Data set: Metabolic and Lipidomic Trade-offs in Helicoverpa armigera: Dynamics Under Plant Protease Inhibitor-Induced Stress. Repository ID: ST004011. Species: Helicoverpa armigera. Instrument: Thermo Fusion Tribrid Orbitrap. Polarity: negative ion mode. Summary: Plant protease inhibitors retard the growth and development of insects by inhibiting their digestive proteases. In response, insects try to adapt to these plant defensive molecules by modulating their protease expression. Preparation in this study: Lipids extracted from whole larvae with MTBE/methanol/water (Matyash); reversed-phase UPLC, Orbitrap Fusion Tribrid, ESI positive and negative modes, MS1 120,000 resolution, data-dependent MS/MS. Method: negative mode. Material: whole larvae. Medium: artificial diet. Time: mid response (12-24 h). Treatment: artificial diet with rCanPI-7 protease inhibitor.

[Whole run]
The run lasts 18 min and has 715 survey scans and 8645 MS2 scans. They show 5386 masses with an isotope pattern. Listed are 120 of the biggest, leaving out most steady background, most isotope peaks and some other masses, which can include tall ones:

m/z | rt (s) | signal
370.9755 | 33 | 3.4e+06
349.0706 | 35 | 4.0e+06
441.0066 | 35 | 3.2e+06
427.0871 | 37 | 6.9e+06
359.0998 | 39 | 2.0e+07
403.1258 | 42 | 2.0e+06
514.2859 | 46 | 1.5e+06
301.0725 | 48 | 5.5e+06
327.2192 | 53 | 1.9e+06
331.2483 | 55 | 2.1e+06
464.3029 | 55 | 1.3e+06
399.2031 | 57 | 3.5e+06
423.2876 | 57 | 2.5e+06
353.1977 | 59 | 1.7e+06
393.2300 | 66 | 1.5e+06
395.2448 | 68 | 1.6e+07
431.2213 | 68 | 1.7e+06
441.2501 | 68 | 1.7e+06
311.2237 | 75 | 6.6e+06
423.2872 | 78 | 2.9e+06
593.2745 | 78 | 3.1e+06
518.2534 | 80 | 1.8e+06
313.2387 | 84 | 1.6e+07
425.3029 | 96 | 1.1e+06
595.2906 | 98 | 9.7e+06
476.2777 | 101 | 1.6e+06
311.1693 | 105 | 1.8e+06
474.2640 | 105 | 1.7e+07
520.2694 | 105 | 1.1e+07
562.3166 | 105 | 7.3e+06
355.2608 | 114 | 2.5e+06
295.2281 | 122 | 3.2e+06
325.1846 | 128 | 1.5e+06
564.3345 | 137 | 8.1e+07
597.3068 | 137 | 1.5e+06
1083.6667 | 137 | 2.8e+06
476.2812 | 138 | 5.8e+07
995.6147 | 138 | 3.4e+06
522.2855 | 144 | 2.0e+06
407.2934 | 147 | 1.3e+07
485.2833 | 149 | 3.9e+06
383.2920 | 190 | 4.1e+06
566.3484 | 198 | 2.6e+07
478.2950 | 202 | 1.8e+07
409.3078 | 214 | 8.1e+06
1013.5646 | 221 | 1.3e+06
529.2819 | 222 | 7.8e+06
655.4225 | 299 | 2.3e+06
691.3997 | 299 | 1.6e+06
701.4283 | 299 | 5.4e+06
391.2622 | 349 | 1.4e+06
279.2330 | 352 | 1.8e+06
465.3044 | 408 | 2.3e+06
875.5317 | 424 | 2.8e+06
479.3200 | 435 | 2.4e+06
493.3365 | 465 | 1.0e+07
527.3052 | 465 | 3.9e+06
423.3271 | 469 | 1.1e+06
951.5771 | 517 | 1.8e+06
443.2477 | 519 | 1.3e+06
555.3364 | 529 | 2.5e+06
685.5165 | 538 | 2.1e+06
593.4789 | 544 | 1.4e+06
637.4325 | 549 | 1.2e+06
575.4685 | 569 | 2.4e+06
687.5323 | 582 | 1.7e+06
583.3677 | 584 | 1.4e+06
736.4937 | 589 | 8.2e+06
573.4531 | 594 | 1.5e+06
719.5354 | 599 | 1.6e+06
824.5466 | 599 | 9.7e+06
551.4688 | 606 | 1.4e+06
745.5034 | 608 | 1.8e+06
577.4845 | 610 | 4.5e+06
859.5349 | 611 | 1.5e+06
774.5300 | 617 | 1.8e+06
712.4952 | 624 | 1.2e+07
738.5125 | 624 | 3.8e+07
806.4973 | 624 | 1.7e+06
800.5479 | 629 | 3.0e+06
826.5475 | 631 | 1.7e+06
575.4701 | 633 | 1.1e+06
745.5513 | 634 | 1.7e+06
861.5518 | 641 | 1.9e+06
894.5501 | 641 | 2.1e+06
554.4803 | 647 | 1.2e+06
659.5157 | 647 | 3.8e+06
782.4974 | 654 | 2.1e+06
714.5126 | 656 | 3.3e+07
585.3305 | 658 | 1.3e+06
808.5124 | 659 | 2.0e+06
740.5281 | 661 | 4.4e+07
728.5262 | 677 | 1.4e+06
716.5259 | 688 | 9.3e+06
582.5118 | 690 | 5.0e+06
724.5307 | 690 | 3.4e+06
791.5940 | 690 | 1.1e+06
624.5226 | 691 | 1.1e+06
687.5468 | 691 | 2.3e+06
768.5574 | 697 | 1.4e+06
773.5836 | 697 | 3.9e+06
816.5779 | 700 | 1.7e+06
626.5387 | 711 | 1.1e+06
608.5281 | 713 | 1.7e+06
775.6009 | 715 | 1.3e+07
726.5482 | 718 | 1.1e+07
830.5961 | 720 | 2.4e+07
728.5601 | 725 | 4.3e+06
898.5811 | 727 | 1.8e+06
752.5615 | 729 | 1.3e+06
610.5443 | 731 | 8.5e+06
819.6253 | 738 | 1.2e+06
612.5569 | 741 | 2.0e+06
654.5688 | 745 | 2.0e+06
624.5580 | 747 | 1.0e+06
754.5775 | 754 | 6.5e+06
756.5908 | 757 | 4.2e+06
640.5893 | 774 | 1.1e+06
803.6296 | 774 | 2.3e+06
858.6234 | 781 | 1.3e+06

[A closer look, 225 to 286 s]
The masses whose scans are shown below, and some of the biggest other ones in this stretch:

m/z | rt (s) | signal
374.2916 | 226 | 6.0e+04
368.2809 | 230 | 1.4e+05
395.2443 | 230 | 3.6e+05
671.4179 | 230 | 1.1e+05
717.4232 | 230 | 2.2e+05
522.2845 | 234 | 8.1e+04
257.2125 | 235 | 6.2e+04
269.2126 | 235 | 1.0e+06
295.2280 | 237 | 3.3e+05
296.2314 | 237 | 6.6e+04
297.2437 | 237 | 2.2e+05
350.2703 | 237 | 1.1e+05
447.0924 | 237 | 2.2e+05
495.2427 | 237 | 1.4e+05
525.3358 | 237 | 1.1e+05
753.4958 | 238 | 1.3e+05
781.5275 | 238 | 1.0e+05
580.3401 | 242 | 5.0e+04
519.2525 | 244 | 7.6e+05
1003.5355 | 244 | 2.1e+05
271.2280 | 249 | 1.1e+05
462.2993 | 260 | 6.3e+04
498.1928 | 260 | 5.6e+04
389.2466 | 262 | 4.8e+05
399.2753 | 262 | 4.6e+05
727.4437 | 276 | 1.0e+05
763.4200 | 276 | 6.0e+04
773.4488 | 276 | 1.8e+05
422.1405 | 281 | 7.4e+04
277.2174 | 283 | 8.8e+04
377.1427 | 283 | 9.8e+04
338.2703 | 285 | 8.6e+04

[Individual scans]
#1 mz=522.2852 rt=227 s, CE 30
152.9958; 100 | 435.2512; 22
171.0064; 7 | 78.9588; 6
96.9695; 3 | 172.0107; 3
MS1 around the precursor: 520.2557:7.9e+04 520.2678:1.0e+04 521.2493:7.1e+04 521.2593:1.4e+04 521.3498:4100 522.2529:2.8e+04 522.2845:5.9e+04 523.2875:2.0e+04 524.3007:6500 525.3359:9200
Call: Ion formula C24H45NO9P-; adduct and structure open. Estimated probability 1.00.
Peaks: 78.9588 O3P- | 152.9958 C3H6O5P- | 171.0064 C3H8O6P- | 435.2512 C21H40O7P- (loss of C3H5NO2)

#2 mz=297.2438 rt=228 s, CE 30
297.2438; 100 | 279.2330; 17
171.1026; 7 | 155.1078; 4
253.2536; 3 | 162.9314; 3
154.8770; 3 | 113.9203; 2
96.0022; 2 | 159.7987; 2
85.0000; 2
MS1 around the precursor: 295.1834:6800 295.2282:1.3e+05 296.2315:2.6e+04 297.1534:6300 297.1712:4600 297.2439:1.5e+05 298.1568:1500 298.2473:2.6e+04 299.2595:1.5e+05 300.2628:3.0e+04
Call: Ion formula C18H33O3-; adduct and structure open. Estimated probability 1.00. Class: Fatty Acyls.
Peaks: 155.1078 C9H15O2- (loss of C9H18O) | 171.1026 C9H15O3- (loss of C9H18) | 253.2536 C17H33O- (loss of CO2) | 279.2330 C18H31O2- (loss of H2O) | 297.2438 precursor

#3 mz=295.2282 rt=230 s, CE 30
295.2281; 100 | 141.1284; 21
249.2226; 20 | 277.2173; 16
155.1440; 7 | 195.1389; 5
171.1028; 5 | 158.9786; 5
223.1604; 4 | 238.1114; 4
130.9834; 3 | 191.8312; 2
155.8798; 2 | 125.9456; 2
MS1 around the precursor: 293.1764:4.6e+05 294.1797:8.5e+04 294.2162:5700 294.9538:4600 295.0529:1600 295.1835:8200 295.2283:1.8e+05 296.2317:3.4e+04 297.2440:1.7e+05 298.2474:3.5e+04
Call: Ion formula C18H31O3-; adduct and structure open. Estimated probability 1.00.
Peaks: 141.1284 C9H17O- (loss of C9H14O2) | 155.1440 C10H19O- (loss of C8H12O2) | 171.1028 C9H15O3- (loss of C9H16) | 195.1389 C12H19O2- (loss of C6H12O) | 249.2226 C17H29O- (loss of CH2O2) | 277.2173 C18H29O2- (loss of H2O) | 295.2281 precursor

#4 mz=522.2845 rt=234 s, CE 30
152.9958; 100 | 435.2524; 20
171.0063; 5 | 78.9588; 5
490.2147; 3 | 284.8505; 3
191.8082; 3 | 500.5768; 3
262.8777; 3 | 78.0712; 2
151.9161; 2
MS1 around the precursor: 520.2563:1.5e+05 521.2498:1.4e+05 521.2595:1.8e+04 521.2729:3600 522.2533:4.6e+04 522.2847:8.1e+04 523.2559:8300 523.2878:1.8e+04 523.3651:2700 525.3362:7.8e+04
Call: Ion formula C24H45NO9P-; adduct and structure open. Estimated probability 1.00.
Peaks: 78.9588 O3P- | 152.9958 C3H6O5P- | 171.0063 C3H8O6P- | 435.2524 C21H40O7P- (loss of C3H5NO2)

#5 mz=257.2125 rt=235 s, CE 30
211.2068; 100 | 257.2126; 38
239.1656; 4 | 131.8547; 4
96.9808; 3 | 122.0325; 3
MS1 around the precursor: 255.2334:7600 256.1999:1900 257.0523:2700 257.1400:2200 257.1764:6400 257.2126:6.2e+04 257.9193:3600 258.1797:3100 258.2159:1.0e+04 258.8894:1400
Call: Ion formula C15H29O3-; adduct and structure open. Estimated probability 0.98.
Peaks: 211.2068 C14H27O- (loss of CH2O2) | 257.2126 precursor

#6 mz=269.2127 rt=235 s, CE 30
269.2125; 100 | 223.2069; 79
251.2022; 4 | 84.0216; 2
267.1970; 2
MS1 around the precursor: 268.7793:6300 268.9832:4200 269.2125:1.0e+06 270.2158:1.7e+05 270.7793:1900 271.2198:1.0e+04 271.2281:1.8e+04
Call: Ion formula C16H29O3-; adduct and structure open. Estimated probability 1.00.
Peaks: 223.2069 C15H27O- (loss of CH2O2) | 251.2022 C16H27O2- (loss of H2O) | 269.2125 precursor

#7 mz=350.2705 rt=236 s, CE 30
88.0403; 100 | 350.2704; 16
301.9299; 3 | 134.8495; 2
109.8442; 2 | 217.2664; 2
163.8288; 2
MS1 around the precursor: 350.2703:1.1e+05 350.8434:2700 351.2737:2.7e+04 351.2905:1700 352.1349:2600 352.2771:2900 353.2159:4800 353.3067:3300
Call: A weak lead: FA 18:2 amide of alanine, C21H37NO3, [M-H]-. Estimated probability 0.64.
Peaks: 88.0403 C3H6NO2- | 350.2704 precursor

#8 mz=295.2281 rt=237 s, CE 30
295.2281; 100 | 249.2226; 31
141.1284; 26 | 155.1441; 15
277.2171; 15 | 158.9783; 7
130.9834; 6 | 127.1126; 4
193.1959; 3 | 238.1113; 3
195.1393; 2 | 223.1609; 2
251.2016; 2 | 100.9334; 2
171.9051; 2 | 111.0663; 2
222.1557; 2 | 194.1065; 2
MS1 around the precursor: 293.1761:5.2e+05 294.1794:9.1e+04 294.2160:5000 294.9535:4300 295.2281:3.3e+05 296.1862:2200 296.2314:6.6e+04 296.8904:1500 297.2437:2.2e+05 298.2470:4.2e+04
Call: C18H32O3, [M-H]-: FA 18:2;O or an isomer (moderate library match). Only the carbons, unsaturation and extra oxygens of the chain are known.
Peaks: 127.1126 C8H15O- (loss of C10H16O2) | 141.1284 C9H17O- (loss of C9H14O2) | 155.1441 C10H19O- (loss of C8H12O2) | 249.2226 C17H29O- (loss of CH2O2) | 277.2171 C18H29O2- (loss of H2O) | 295.2281 precursor

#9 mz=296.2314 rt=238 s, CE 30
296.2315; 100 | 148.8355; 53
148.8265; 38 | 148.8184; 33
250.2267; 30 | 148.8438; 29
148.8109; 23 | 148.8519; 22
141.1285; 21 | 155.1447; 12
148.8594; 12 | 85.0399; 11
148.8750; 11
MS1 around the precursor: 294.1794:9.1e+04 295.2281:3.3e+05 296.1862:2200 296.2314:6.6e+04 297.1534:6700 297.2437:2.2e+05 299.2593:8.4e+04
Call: Ion formula C18H31O3-; adduct and structure open. What was isolated is the M+1 isotope of that ion.

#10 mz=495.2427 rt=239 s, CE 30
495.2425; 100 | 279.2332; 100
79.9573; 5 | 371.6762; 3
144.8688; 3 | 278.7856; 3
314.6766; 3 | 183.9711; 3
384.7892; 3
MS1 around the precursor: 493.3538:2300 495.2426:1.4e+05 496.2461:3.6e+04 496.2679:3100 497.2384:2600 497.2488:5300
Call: Formula candidates: C26H39O7S-, score 0.26. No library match.

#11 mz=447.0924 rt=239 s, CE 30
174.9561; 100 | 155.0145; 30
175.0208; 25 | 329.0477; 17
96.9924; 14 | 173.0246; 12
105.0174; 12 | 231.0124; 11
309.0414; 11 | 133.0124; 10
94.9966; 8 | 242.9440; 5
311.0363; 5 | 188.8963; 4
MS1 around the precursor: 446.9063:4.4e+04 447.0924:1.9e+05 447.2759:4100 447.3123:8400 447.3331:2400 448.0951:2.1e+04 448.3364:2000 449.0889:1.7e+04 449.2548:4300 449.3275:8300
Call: Reads as inorganic or metal-containing ion. A better scan would help confirm this. Estimated probability 0.78.

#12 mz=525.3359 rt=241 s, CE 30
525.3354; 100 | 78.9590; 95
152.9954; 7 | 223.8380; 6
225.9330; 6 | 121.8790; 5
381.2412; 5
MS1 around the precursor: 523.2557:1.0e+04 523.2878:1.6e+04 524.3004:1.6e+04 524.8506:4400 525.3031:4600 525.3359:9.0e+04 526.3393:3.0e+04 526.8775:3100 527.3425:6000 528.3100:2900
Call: Ion formula probably C29H50O6P-. Estimated probability 0.50.
Peaks: 78.9590 O3P- | 152.9954 C3H6O5P- | 381.2412 C18H38O6P- (loss of C11H12) | 525.3354 precursor

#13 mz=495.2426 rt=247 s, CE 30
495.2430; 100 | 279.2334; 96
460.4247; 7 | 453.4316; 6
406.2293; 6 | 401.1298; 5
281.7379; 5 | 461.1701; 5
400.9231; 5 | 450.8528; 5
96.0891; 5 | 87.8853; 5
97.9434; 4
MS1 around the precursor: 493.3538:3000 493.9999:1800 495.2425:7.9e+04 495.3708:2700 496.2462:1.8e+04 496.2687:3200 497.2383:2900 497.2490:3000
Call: Formula candidates: C26H41O5P2-, score 0.16. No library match.

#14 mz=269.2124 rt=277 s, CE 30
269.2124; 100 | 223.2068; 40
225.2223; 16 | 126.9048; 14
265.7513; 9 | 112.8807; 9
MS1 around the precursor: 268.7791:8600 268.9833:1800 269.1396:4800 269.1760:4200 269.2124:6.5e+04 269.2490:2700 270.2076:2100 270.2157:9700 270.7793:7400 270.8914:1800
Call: Ion formula C16H29O3-; adduct and structure open. Estimated probability 0.98.
Peaks: 223.2068 C15H27O- (loss of CH2O2) | 225.2223 C15H29O- (loss of CO2) | 269.2124 precursor

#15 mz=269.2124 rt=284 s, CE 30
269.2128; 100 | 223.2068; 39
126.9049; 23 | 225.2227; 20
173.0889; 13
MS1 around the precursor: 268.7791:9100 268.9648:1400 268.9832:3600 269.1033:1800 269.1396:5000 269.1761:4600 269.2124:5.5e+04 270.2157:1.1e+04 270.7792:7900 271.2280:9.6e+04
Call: Ion formula C16H29O3-; adduct and structure open. Estimated probability 0.98.
Peaks: 223.2068 C15H27O- (loss of CH2O2) | 225.2227 C15H29O- (loss of CO2) | 269.2128 precursor

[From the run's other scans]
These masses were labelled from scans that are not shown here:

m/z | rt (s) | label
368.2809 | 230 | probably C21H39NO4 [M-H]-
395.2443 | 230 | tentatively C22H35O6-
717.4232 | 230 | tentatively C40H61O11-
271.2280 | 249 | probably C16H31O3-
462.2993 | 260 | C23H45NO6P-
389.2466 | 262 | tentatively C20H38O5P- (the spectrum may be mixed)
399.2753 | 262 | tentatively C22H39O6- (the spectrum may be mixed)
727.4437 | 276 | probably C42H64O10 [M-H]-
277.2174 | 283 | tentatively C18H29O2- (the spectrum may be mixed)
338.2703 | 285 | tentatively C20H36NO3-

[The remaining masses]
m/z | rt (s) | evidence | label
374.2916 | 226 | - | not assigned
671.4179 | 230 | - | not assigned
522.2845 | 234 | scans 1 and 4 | C24H45NO9P-
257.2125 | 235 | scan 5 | C15H29O3-
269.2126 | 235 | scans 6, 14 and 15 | C16H29O3-
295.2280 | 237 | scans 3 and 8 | tentatively FA 18:2;O or an isomer, C18H32O3 [M-H]-
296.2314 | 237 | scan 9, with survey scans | probably an isotope peak of 295.2280
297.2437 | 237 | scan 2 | C18H33O3-
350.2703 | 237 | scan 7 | tentatively FA 18:2 amide of alanine, C21H37NO3 [M-H]-
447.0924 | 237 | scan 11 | probably an inorganic or metal-containing ion
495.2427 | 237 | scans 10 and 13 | not assigned
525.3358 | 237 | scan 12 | tentatively C29H50O6P-
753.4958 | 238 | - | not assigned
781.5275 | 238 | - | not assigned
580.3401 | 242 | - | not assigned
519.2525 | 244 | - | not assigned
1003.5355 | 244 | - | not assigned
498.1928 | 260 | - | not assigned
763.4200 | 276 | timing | probably [M+Cl]- of the molecule that gives 727.4437 (C42H64O10)
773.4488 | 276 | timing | probably [M+HCOO]- of the molecule that gives 727.4437 (C42H64O10)
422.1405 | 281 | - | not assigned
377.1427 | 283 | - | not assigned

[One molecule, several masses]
- At 276 s, 3 masses probably come from one molecule, C42H64O10: 727.4437 [M-H]-, 773.4488 [M+HCOO]- and 763.4200 [M+Cl]-.